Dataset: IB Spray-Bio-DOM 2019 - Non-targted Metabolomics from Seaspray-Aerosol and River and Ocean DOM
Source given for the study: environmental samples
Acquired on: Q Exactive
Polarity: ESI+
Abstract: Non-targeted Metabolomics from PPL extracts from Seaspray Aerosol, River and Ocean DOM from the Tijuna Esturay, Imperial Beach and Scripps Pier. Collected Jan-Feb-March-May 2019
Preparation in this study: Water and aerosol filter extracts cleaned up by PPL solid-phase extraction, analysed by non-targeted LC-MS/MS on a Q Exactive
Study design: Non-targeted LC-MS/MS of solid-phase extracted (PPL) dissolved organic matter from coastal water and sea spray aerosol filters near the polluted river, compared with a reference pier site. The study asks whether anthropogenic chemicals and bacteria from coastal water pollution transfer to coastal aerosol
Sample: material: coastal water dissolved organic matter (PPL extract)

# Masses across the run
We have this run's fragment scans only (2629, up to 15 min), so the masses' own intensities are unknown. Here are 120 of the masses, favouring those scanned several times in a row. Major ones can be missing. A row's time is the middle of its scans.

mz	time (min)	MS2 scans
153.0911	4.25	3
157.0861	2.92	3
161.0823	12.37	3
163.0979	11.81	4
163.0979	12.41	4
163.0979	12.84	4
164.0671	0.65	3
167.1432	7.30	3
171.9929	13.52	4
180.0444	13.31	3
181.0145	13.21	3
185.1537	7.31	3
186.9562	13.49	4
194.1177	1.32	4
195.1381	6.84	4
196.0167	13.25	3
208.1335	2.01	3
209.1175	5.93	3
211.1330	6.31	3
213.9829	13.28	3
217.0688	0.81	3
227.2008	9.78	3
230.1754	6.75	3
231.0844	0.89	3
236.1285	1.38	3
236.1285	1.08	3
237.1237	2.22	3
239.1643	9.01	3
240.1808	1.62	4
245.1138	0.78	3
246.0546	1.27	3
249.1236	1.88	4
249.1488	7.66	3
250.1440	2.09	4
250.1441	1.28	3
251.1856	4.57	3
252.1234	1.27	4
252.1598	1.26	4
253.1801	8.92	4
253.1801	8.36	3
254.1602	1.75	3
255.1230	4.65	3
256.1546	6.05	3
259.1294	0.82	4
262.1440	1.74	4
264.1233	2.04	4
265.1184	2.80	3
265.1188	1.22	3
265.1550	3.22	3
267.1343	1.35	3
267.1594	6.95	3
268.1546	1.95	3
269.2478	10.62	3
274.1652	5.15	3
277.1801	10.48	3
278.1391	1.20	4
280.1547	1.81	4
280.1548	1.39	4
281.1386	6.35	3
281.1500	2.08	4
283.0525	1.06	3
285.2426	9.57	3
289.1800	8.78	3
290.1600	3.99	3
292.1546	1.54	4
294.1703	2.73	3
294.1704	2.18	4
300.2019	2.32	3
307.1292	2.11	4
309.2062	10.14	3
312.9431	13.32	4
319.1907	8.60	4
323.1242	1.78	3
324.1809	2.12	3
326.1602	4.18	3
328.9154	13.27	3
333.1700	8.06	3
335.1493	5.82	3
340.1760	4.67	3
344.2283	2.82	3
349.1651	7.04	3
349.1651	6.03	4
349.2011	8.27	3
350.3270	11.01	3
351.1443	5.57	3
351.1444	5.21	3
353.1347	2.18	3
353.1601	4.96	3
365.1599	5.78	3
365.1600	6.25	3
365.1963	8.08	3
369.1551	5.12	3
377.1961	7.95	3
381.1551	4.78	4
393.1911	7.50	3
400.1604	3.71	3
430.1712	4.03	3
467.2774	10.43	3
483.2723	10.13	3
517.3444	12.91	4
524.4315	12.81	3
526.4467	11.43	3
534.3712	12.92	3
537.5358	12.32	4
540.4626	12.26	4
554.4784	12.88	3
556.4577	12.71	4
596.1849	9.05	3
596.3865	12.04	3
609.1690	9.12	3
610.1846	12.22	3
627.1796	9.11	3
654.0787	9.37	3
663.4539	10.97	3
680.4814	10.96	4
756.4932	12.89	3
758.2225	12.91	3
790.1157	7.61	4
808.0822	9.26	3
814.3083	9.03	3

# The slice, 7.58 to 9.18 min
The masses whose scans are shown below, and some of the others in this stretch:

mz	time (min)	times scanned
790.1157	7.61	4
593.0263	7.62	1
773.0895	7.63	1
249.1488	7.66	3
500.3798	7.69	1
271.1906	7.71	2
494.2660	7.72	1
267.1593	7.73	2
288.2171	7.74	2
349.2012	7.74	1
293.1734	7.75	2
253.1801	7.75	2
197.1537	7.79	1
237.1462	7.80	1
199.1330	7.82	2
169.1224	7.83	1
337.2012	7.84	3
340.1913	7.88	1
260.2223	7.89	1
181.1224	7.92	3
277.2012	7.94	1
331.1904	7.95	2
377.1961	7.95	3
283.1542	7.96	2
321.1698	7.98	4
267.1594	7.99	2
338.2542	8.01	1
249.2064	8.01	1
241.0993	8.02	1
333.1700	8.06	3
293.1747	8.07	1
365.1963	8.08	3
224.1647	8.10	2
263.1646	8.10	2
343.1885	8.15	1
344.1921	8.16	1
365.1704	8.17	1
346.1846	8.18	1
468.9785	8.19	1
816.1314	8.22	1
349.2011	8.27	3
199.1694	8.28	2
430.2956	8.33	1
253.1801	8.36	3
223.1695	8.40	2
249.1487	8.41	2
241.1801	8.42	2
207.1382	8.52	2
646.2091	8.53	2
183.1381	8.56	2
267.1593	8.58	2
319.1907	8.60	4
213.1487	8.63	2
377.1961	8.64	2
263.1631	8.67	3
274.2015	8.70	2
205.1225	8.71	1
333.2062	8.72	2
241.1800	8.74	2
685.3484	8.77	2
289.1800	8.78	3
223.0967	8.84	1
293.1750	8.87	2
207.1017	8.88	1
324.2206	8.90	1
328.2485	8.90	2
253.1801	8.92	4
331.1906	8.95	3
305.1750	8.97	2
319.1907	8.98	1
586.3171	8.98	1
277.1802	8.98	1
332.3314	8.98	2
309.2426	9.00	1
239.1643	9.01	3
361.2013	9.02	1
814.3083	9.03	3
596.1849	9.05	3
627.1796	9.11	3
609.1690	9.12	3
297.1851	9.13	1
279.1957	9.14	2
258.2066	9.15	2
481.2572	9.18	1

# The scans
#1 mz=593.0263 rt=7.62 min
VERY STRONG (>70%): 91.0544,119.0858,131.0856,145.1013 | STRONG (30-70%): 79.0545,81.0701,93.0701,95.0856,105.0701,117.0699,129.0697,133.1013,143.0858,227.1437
Tentative formulas, best first: C20H17O21+ 0.89. Assuming C20H17O21+: assigned ions: 143.0858 C11H11+, 131.0856 C10H11+, 129.0697 C10H9+, 119.0858 C9H11+, 117.0699 C9H9+, 105.0701 C8H9+, 93.0701 C7H9+, 91.0544 C7H7+, 81.0701 C6H9+, 79.0545 C6H7+.

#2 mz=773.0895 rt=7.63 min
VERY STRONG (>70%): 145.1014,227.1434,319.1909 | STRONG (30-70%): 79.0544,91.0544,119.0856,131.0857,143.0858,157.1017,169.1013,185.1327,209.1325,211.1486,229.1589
Small ions: 169.1013 C13H13+, 157.1017 C12H13+, 145.1014 C11H13+, 143.0858 C11H11+, 131.0857 C10H11+, 119.0856 C9H11+, 91.0544 C7H7+, 79.0544 C6H7+.

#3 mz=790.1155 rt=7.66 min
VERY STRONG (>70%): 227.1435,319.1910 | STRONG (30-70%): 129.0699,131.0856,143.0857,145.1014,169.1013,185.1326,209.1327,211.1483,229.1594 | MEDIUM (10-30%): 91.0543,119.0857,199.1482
Small ions: 169.1013 C13H13+, 145.1014 C11H13+, 143.0857 C11H11+, 131.0856 C10H11+, 129.0699 C10H9+, 119.0857 C9H11+, 91.0543 C7H7+.

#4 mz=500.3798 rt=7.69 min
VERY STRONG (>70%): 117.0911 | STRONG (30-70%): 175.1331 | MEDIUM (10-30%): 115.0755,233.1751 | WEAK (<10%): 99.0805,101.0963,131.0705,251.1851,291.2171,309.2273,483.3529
[M+NH4]+ of C24H50O9, probably PPG (8), CC(O)COC(C)COC(C)COC(C)COC(C)COC(C)COC(C)COC(C)CO.
Assigned peaks: 483.3529 C24H51O9+ loss of NH3 | 233.1751 C12H25O4+ | 175.1331 C9H19O3+ | 117.0911 C6H13O2+ | 115.0755 C6H11O2+ | 101.0963 C6H13O+ | 99.0805 C6H11O+
Chance of each structure for C24H50O9 [M+NH4]+: PPG (8), CC(O)COC(C)COC(C)COC(C)COC(C)COC(C)COC(C)COC(C)CO, p=0.77 | OCCCOCCCOCCCOCCCOCCCOCCCOCCCOCCCO, p=0.05 | CC(O)COC(C)COC(C)COC(C)COCC(C)OCC(C)OCC(C)OCC(C)O, p=0.04 | not listed, p=0.14

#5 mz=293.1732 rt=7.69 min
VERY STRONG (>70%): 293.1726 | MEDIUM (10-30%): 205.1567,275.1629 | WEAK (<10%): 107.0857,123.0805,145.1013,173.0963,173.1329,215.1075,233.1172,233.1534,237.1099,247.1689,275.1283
Likely formula C15H26O4 ([M+Na]+, ion C15H26NaO4+).
Assigned peaks: 293.1726 C15H26NaO4+ precursor | 275.1629 C15H24NaO3+ loss of H2O | 237.1099 C11H18NaO4+ loss of C4H8 | 233.1534 C15H21O2+ | 205.1567 C12H22NaO+ loss of C3H4O3 | 173.1329 C13H17+ | 173.0963 C12H13O+ | 145.1013 C11H13+ | 107.0857 C8H11+

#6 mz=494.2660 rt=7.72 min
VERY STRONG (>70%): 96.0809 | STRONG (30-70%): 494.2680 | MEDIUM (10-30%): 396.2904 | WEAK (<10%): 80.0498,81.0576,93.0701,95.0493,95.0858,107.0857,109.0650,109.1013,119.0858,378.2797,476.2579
Tentative formulas, best first: C26H41NO6P+ 0.54; C28H36N3O5+ 0.16. Top candidate: [M+H]+ of C26H40NO6P. Assuming C26H41NO6P+: peaks explained: 396.2904 C26H38NO2+, 96.0809 C6H10N+, 95.0493 C6H7O+.

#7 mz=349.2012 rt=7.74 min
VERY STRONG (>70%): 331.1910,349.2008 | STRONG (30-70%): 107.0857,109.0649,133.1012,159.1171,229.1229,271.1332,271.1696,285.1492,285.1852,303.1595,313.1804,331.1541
Likely formula C20H28O5 ([M+H]+, ion C20H29O5+).
Assigned peaks: 349.2008 C20H29O5+ precursor | 331.1910 C20H27O4+ loss of H2O | 313.1804 C20H25O3+ loss of 2 H2O | 303.1595 C18H23O4+ loss of C2H6O | 285.1852 C19H25O2+ loss of CH2O2 + H2O | 285.1492 C18H21O3+ | 271.1696 C18H23O2+ loss of C2H6O3 | 271.1332 C17H19O3+ | 229.1229 C15H17O2+ | 159.1171 C12H15+ | 133.1012 C10H13+ | 109.0649 C7H9O+ | 107.0857 C8H11+

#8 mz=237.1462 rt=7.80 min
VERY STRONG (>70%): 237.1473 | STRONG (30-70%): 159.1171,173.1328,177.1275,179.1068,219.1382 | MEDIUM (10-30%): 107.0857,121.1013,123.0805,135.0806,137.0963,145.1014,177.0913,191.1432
Ion formula probably C12H22NaO3+. This spectrum alone may not be enough to confirm it.
Assigned peaks: 237.1473 C12H22NaO3+ precursor | 177.1275 C12H17O+ | 159.1171 C12H15+ | 145.1014 C11H13+ | 137.0963 C9H13O+ | 135.0806 C9H11O+ | 107.0857 C8H11+

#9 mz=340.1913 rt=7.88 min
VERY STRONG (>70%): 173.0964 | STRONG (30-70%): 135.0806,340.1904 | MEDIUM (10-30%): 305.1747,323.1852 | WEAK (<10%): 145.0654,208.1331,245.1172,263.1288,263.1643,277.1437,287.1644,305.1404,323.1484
Likely formula C21H22O3 ([M+NH4]+, ion C21H26NO3+). Likely class: Benzene and substituted derivatives.
Assigned peaks: 340.1904 C21H26NO3+ precursor | 287.1644 C18H23O3+ loss of C3H3N | 263.1643 C16H23O3+ loss of C5H3N | 245.1172 C15H17O3+ loss of C6H9N | 208.1331 C12H18NO2+ | 173.0964 C12H13O+ | 145.0654 C10H9O+ | 135.0806 C9H11O+
Chance of each structure for C21H22O3 [M+NH4]+: C#CCOc1ccc(C(C)(C)c2ccc(OCC3CO3)cc2)cc1, p=0.14 | not listed, p=0.86

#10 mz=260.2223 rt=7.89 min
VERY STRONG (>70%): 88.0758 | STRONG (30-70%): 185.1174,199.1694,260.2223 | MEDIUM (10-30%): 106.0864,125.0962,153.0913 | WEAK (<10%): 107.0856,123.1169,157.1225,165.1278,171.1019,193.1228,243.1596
Likely formula C14H29NO3 ([M+H]+, ion C14H30NO3+). Likely class: Fatty Acyls.
Assigned peaks: 260.2223 C14H30NO3+ precursor | 199.1694 C12H23O2+ loss of C2H7NO | 165.1278 C11H17O+ | 157.1225 C9H17O2+ | 125.0962 C8H13O+ | 123.1169 C9H15+ | 107.0856 C8H11+ | 106.0864 C4H12NO2+ | 88.0758 C4H10NO+
Chance of each structure for C14H29NO3 [M+H]+: N,N-bis(2-hydroxyethyl)decanamide, CCCCCCCCCC(=O)N(CCO)CCO, p=0.37 | 2-(2-hydroxyethylamino)ethyl decanoate, CCCCCCCCCC(=O)OCCNCCO, p=0.08 | not listed, p=0.55

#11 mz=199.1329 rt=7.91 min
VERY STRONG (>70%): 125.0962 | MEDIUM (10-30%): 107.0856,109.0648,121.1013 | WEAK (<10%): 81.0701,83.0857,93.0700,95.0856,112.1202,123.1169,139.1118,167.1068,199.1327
Likely formula C11H18O3 ([M+H]+, ion C11H19O3+). This scan alone may not settle the call.
Assigned peaks: 199.1327 C11H19O3+ precursor | 167.1068 C10H15O2+ loss of CH4O | 139.1118 C9H15O+ loss of C2H4O2 | 125.0962 C8H13O+ loss of C3H6O2 | 123.1169 C9H15+ loss of C2H4O3 | 109.0648 C7H9O+ loss of C4H10O2 | 107.0856 C8H11+ loss of C3H8O3 | 81.0701 C6H9+

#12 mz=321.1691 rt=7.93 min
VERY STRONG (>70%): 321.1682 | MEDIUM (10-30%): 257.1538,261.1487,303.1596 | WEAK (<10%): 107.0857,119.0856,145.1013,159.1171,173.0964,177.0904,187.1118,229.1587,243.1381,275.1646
Likely formula C18H24O5 ([M+H]+, ion C18H25O5+).
Assigned peaks: 321.1682 C18H25O5+ precursor | 303.1596 C18H23O4+ loss of H2O | 275.1646 C17H23O3+ loss of CH2O2 | 261.1487 C16H21O3+ loss of C2H4O2 | 257.1538 C17H21O2+ loss of CH2O2 + H2O | 243.1381 C16H19O2+ loss of C2H6O3 | 229.1587 C16H21O+ loss of C2H4O4 | 187.1118 C13H15O+ | 177.0904 C11H13O2+ | 173.0964 C12H13O+ | 159.1171 C12H15+ | 145.1013 C11H13+ | 119.0856 C9H11+ | 107.0857 C8H11+

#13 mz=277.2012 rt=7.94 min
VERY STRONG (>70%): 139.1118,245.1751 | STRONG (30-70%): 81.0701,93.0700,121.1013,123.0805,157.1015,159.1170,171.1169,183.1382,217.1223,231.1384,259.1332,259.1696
Ion formula probably C14H29O5+. Another ion of the same compound would help confirm this.
Assigned peaks: 245.1751 C13H25O4+ loss of CH4O | 183.1382 C11H19O2+ | 159.1170 C12H15+ | 139.1118 C9H15O+ | 93.0700 C7H9+ | 81.0701 C6H9+

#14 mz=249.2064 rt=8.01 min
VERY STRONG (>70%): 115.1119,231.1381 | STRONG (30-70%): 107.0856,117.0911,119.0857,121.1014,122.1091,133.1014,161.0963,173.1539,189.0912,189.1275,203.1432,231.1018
Likely formula C13H28O4 ([M+H]+, ion C13H29O4+).

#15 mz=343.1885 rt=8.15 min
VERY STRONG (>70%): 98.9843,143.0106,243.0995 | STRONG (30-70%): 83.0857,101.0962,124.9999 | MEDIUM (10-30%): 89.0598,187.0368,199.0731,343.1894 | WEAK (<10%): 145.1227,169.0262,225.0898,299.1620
Tentatively bis(2-butoxyethyl) 2-hydroxyethyl phosphate, CCCCOCCOP(=O)(OCCO)OCCOCCCC (C14H31O7P, [M+H]+). Likely class: Organic phosphoric acids and derivatives.
Assigned peaks: 343.1894 C14H32O7P+ precursor | 243.0995 C8H20O6P+ | 199.0731 C6H16O5P+ | 187.0368 C4H12O6P+ | 169.0262 C4H10O5P+ | 143.0106 C2H8O5P+ | 124.9999 C2H6O4P+ | 101.0962 C6H13O+ | 98.9843 H4O4P+ | 89.0598 C4H9O2+ | 83.0857 C6H11+
Chance of each structure for C14H31O7P [M+H]+: bis(2-butoxyethyl) 2-hydroxyethyl phosphate, CCCCOCCOP(=O)(OCCO)OCCOCCCC, p=0.63 | CCCCOCCOCCOP(=O)(O)OCCOCCCC (in silico), p=0.05 | not listed, p=0.32

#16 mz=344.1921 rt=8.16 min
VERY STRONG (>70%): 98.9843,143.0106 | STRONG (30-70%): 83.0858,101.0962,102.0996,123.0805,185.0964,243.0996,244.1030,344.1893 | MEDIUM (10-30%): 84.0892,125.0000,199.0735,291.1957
Tentatively bis(2-butoxyethyl) 2-hydroxyethyl phosphate, CCCCOCCOP(=O)(OCCO)OCCOCCCC (C14H31O7P, [M+H]+). Likely class: Organic phosphoric acids and derivatives. What was isolated is the M+1 isotope of that ion.

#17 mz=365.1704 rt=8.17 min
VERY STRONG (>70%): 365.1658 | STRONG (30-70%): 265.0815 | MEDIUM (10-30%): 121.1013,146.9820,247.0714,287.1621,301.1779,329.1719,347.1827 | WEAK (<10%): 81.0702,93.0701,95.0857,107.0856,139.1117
Comes out with scan 15, and the two masses fit one molecule, C14H31O7P, as [M+H]+ there and [M+Na]+ here. Without that clue: Small ions: 139.1117 C9H15O+, 107.0856 C8H11+, 95.0857 C7H11+, 93.0701 C7H9+, 81.0702 C6H9+. Tentative formulas, best first: C14H31NaO7P+ 0.11.

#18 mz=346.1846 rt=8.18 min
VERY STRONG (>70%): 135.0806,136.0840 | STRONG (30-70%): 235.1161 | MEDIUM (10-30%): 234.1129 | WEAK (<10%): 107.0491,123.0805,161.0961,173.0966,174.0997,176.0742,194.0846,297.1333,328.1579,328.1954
Ion formula probably C19H25N2O4+. What was isolated is the M+1 isotope of that ion.

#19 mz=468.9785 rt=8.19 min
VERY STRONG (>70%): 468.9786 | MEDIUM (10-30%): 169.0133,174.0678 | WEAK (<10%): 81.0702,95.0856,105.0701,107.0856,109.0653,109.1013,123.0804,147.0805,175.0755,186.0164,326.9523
Small ions: 109.1013 C8H13+, 109.0653 C7H9O+, 107.0856 C8H11+, 105.0701 C8H9+, 95.0856 C7H11+, 81.0702 C6H9+.

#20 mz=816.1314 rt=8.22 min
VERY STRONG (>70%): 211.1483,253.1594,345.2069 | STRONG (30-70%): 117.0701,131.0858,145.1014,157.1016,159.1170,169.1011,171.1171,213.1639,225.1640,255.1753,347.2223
Small ions: 171.1171 C13H15+, 169.1011 C13H13+, 159.1170 C12H15+, 157.1016 C12H13+, 145.1014 C11H13+, 131.0858 C10H11+, 117.0701 C9H9+.

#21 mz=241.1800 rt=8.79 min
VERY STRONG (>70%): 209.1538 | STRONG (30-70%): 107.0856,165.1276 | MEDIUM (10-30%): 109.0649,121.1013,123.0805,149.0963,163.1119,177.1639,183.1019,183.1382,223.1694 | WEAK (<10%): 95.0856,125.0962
Composition C14H25O3+; not identified further. This scan alone may not settle the call.
Assigned peaks: 223.1694 C14H23O2+ loss of H2O | 209.1538 C13H21O2+ loss of CH4O | 183.1382 C11H19O2+ loss of C3H6O | 183.1019 C10H15O3+ loss of C4H10 | 177.1639 C13H21+ loss of CH2O2 + H2O | 165.1276 C11H17O+ loss of C3H8O2 | 163.1119 C11H15O+ | 125.0962 C8H13O+ | 109.0649 C7H9O+ | 107.0856 C8H11+ | 95.0856 C7H11+

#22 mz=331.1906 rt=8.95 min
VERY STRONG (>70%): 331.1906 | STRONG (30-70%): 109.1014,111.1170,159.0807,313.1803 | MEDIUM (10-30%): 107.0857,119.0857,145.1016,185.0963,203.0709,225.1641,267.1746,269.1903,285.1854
Composition C20H27O4+; not identified further.
Assigned peaks: 331.1906 C20H27O4+ precursor | 313.1803 C20H25O3+ loss of H2O | 285.1854 C19H25O2+ loss of CH2O2 | 269.1903 C19H25O+ loss of CH2O3 | 267.1746 C19H23O+ loss of CH2O2 + H2O | 225.1641 C17H21+ | 203.0709 C12H11O3+ | 185.0963 C13H13O+ | 159.0807 C11H11O+ | 145.1016 C11H13+ | 119.0857 C9H11+ | 111.1170 C8H15+ | 109.1014 C8H13+ | 107.0857 C8H11+

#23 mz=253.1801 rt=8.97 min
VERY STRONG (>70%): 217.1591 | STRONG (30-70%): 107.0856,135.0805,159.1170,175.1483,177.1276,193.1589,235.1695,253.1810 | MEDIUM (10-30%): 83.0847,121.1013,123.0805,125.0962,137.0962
Composition C15H25O3+; not identified further.
Assigned peaks: 253.1810 C15H25O3+ precursor | 235.1695 C15H23O2+ loss of H2O | 217.1591 C15H21O+ loss of 2 H2O | 193.1589 C13H21O+ loss of C2H4O2 | 177.1276 C12H17O+ loss of C3H8O2 | 175.1483 C13H19+ loss of C2H6O3 | 159.1170 C12H15+ | 137.0962 C9H13O+ | 135.0805 C9H11O+ | 125.0962 C8H13O+ | 107.0856 C8H11+ | 83.0847 C6H11+

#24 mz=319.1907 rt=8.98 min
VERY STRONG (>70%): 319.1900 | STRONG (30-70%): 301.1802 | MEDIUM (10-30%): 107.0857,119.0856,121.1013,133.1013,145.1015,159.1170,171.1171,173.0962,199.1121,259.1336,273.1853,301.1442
Composition C19H27O4+; not identified further.
Assigned peaks: 319.1900 C19H27O4+ precursor | 301.1802 C19H25O3+ loss of H2O | 273.1853 C18H25O2+ loss of CH2O2 | 259.1336 C16H19O3+ loss of C3H8O | 199.1121 C14H15O+ | 173.0962 C12H13O+ | 171.1171 C13H15+ | 159.1170 C12H15+ | 145.1015 C11H13+ | 133.1013 C10H13+ | 119.0856 C9H11+ | 107.0857 C8H11+

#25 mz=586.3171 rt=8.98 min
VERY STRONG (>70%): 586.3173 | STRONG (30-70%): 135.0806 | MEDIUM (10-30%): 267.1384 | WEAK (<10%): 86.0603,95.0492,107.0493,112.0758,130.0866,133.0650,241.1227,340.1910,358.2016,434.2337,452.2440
Likely formula C36H43NO6 ([M+H]+, ion C36H44NO6+).
Assigned peaks: 586.3173 C36H44NO6+ precursor | 358.2016 C21H28NO4+ | 340.1910 C21H26NO3+ | 267.1384 C18H19O2+ | 135.0806 C9H11O+ | 133.0650 C9H9O+ | 130.0866 C6H12NO2+ | 112.0758 C6H10NO+ | 107.0493 C7H7O+ | 86.0603 C4H8NO+
Chance of each structure for C36H43NO6 [M+H]+: CC(C)(c1ccc(O)cc1)c1ccc(OCC(O)CNCC(O)COc2ccc(C(C)(C)c3ccc(O)cc3)cc2)cc1 (in silico), p=0.18 | not listed, p=0.82

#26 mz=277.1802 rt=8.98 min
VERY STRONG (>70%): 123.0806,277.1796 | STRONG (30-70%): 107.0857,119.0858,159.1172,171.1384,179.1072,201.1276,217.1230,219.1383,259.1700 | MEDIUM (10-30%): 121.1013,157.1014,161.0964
Composition C17H25O3+; not identified further.
Assigned peaks: 277.1796 C17H25O3+ precursor | 259.1700 C17H23O2+ loss of H2O | 219.1383 C14H19O2+ loss of C3H6O | 217.1230 C14H17O2+ loss of C3H8O | 201.1276 C14H17O+ loss of C3H8O2 | 179.1072 C11H15O2+ loss of C6H10O | 171.1384 C10H19O2+ | 161.0964 C11H13O+ | 159.1172 C12H15+ | 157.1014 C12H13+ | 119.0858 C9H11+ | 107.0857 C8H11+

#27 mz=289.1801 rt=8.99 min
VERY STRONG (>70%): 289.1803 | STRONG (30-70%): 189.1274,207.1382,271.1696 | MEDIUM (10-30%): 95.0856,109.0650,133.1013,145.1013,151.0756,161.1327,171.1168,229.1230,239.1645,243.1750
Composition C18H25O3+; not identified further.
Assigned peaks: 289.1803 C18H25O3+ precursor | 271.1696 C18H23O2+ loss of H2O | 243.1750 C17H23O+ loss of CH2O2 | 239.1645 C14H23O3+ loss of C4H2 | 229.1230 C15H17O2+ loss of C3H8O | 207.1382 C13H19O2+ loss of C5H6O | 189.1274 C13H17O+ | 171.1168 C13H15+ | 161.1327 C12H17+ | 151.0756 C9H11O2+ | 145.1013 C11H13+ | 133.1013 C10H13+ | 109.0650 C7H9O+ | 95.0856 C7H11+

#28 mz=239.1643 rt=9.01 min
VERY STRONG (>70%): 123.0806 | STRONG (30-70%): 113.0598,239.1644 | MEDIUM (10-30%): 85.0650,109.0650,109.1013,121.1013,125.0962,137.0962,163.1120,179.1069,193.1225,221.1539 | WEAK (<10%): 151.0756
Composition C14H23O3+; not identified further.
Assigned peaks: 239.1644 C14H23O3+ precursor | 221.1539 C14H21O2+ loss of H2O | 193.1225 C12H17O2+ loss of C2H6O | 179.1069 C11H15O2+ loss of C3H8O | 163.1120 C11H15O+ loss of C3H8O2 | 151.0756 C9H11O2+ loss of C5H12O | 137.0962 C9H13O+ | 125.0962 C8H13O+ | 113.0598 C6H9O2+ | 109.1013 C8H13+ | 109.0650 C7H9O+ | 85.0650 C5H9O+

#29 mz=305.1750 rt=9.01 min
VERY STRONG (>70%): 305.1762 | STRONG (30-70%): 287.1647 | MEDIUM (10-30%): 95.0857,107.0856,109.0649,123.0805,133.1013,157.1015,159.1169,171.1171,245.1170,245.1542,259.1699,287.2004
Composition C18H25O4+; not identified further.
Assigned peaks: 305.1762 C18H25O4+ precursor | 287.1647 C18H23O3+ loss of H2O | 259.1699 C17H23O2+ loss of CH2O2 | 245.1542 C16H21O2+ loss of C2H4O2 | 245.1170 C15H17O3+ loss of C3H8O | 171.1171 C13H15+ | 159.1169 C12H15+ | 157.1015 C12H13+ | 133.1013 C10H13+ | 109.0649 C7H9O+ | 107.0856 C8H11+ | 95.0857 C7H11+

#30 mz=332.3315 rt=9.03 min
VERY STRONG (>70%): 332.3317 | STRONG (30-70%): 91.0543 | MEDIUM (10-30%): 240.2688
Composition C23H42N+; not identified further. Likely class: Benzene and substituted derivatives.
Assigned peaks: 332.3317 C23H42N+ precursor | 240.2688 C16H34N+ loss of C7H8 | 91.0543 C7H7+

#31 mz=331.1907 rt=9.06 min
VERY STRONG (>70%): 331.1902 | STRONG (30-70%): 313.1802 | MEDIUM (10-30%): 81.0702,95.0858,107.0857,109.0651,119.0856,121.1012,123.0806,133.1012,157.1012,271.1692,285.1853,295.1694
Composition C20H27O4+; not identified further.
Assigned peaks: 331.1902 C20H27O4+ precursor | 313.1802 C20H25O3+ loss of H2O | 295.1694 C20H23O2+ loss of 2 H2O | 285.1853 C19H25O2+ loss of CH2O2 | 271.1692 C18H23O2+ loss of C2H4O2 | 157.1012 C12H13+ | 133.1012 C10H13+ | 119.0856 C9H11+ | 109.0651 C7H9O+ | 107.0857 C8H11+ | 95.0858 C7H11+ | 81.0702 C6H9+

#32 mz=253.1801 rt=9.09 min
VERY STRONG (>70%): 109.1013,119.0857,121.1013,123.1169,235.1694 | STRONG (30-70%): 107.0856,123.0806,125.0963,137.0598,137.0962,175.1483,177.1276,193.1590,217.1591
Likely formula C15H24O3 ([M+H]+, ion C15H25O3+).
Assigned peaks: 235.1694 C15H23O2+ loss of H2O | 217.1591 C15H21O+ loss of 2 H2O | 193.1590 C13H21O+ loss of C2H4O2 | 177.1276 C12H17O+ loss of C3H8O2 | 175.1483 C13H19+ loss of C2H6O3 | 137.0962 C9H13O+ | 137.0598 C8H9O2+ | 125.0963 C8H13O+ | 123.1169 C9H15+ | 119.0857 C9H11+ | 109.1013 C8H13+ | 107.0856 C8H11+

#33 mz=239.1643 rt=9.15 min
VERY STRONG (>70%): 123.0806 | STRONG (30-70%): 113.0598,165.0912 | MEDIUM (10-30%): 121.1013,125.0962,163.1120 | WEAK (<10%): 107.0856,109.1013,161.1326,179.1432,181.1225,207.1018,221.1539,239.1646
Composition C14H23O3+; not identified further.
Assigned peaks: 239.1646 C14H23O3+ precursor | 221.1539 C14H21O2+ loss of H2O | 181.1225 C11H17O2+ loss of C3H6O | 179.1432 C12H19O+ loss of C2H4O2 | 165.0912 C10H13O2+ loss of C4H10O | 163.1120 C11H15O+ loss of C3H8O2 | 161.1326 C12H17+ loss of C2H6O3 | 125.0962 C8H13O+ | 113.0598 C6H9O2+ | 109.1013 C8H13+ | 107.0856 C8H11+

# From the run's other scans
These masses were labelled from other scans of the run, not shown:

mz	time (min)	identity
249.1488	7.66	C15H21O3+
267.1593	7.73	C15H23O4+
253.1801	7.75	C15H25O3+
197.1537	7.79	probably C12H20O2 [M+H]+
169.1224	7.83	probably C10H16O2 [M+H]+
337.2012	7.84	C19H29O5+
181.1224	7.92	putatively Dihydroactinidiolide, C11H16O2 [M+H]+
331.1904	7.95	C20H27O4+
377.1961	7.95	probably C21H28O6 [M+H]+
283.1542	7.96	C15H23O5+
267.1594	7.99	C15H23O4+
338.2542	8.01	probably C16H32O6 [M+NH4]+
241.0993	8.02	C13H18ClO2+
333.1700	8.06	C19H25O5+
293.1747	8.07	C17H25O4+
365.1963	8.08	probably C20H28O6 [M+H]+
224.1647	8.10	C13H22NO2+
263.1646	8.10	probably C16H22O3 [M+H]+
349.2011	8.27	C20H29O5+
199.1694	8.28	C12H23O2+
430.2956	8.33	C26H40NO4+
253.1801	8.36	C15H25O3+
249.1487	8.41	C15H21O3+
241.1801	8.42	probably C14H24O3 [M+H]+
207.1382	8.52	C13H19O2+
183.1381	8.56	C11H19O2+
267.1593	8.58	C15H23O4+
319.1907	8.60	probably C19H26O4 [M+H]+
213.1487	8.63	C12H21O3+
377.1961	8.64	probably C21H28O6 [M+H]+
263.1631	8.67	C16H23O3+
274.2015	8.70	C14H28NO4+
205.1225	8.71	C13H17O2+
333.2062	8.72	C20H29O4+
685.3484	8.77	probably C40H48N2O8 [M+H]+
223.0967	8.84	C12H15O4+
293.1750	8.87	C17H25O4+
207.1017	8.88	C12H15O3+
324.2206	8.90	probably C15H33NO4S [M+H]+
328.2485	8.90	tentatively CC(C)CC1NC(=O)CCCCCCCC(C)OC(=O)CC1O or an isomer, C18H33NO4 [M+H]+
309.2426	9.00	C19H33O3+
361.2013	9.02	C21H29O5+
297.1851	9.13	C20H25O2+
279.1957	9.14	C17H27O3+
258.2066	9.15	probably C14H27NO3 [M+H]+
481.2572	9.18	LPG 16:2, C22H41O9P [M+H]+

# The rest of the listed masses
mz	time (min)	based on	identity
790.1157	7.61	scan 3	unknown
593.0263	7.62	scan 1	unknown
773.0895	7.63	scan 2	unknown
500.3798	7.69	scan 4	likely PPG (8), C24H50O9 [M+NH4]+, usually a lab contaminant
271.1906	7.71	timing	probably [M+H]+ of the molecule that gives 293.1734 (C15H26O4)
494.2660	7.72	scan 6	unknown
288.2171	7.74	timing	probably [M+NH4]+ of the molecule that gives 293.1734 (C15H26O4)
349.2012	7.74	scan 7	probably C20H28O5 [M+H]+
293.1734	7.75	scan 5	probably C15H26O4 [M+Na]+
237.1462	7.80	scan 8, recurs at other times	tentatively C12H22NaO3+ (perhaps background, or a peak's tail)
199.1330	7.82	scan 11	probably C11H18O3 [M+H]+
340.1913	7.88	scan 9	probably C21H22O3 [M+NH4]+
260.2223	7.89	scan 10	probably C14H29NO3 [M+H]+
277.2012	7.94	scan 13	tentatively C14H29O5+
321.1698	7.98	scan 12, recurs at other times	probably C18H24O5 [M+H]+ (perhaps background, or a peak's tail)
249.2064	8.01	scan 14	probably C13H28O4 [M+H]+
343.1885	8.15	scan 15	tentatively bis(2-butoxyethyl) 2-hydroxyethyl phosphate, C14H31O7P [M+H]+, usually a lab contaminant
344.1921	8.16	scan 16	perhaps an isotope peak of C14H32O7P+
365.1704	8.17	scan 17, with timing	probably [M+Na]+ of the molecule that gives 343.1885 (tentatively bis(2-butoxyethyl) 2-hydroxyethyl phosphate), usually a lab contaminant
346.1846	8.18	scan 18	perhaps an isotope peak of C19H25N2O4+
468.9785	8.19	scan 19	unknown
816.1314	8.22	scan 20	unknown
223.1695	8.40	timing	probably [M+H-H2O]+ of the molecule that gives 241.1801 (C14H24O3)
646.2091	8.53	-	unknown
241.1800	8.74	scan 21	probably C14H25O3+
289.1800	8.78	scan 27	C18H25O3+
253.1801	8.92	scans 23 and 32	probably C15H24O3 [M+H]+
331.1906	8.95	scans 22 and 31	C20H27O4+
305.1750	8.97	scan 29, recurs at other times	C18H25O4+ (perhaps background, or a peak's tail)
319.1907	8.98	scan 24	C19H27O4+
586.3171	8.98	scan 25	probably C36H43NO6 [M+H]+
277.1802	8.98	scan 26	C17H25O3+
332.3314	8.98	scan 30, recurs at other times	C23H42N+ (perhaps background, or a peak's tail)
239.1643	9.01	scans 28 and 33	C14H23O3+
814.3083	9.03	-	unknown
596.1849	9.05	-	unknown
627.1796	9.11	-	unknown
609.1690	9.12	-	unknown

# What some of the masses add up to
- At 7.75 min, 3 masses probably come from one molecule, C15H26O4: 293.1734 [M+Na]+, 271.1906 [M+H]+ and 288.2171 [M+NH4]+.
- At 8.15 min, 2 masses probably come from one molecule, tentatively bis(2-butoxyethyl) 2-hydroxyethyl phosphate (C14H31O7P), usually a lab contaminant: 343.1885 [M+H]+ and 365.1704 [M+Na]+.
- At 8.42 min, 2 masses probably come from one molecule, C14H24O3: 241.1801 [M+H]+ and 223.1695 [M+H-H2O]+.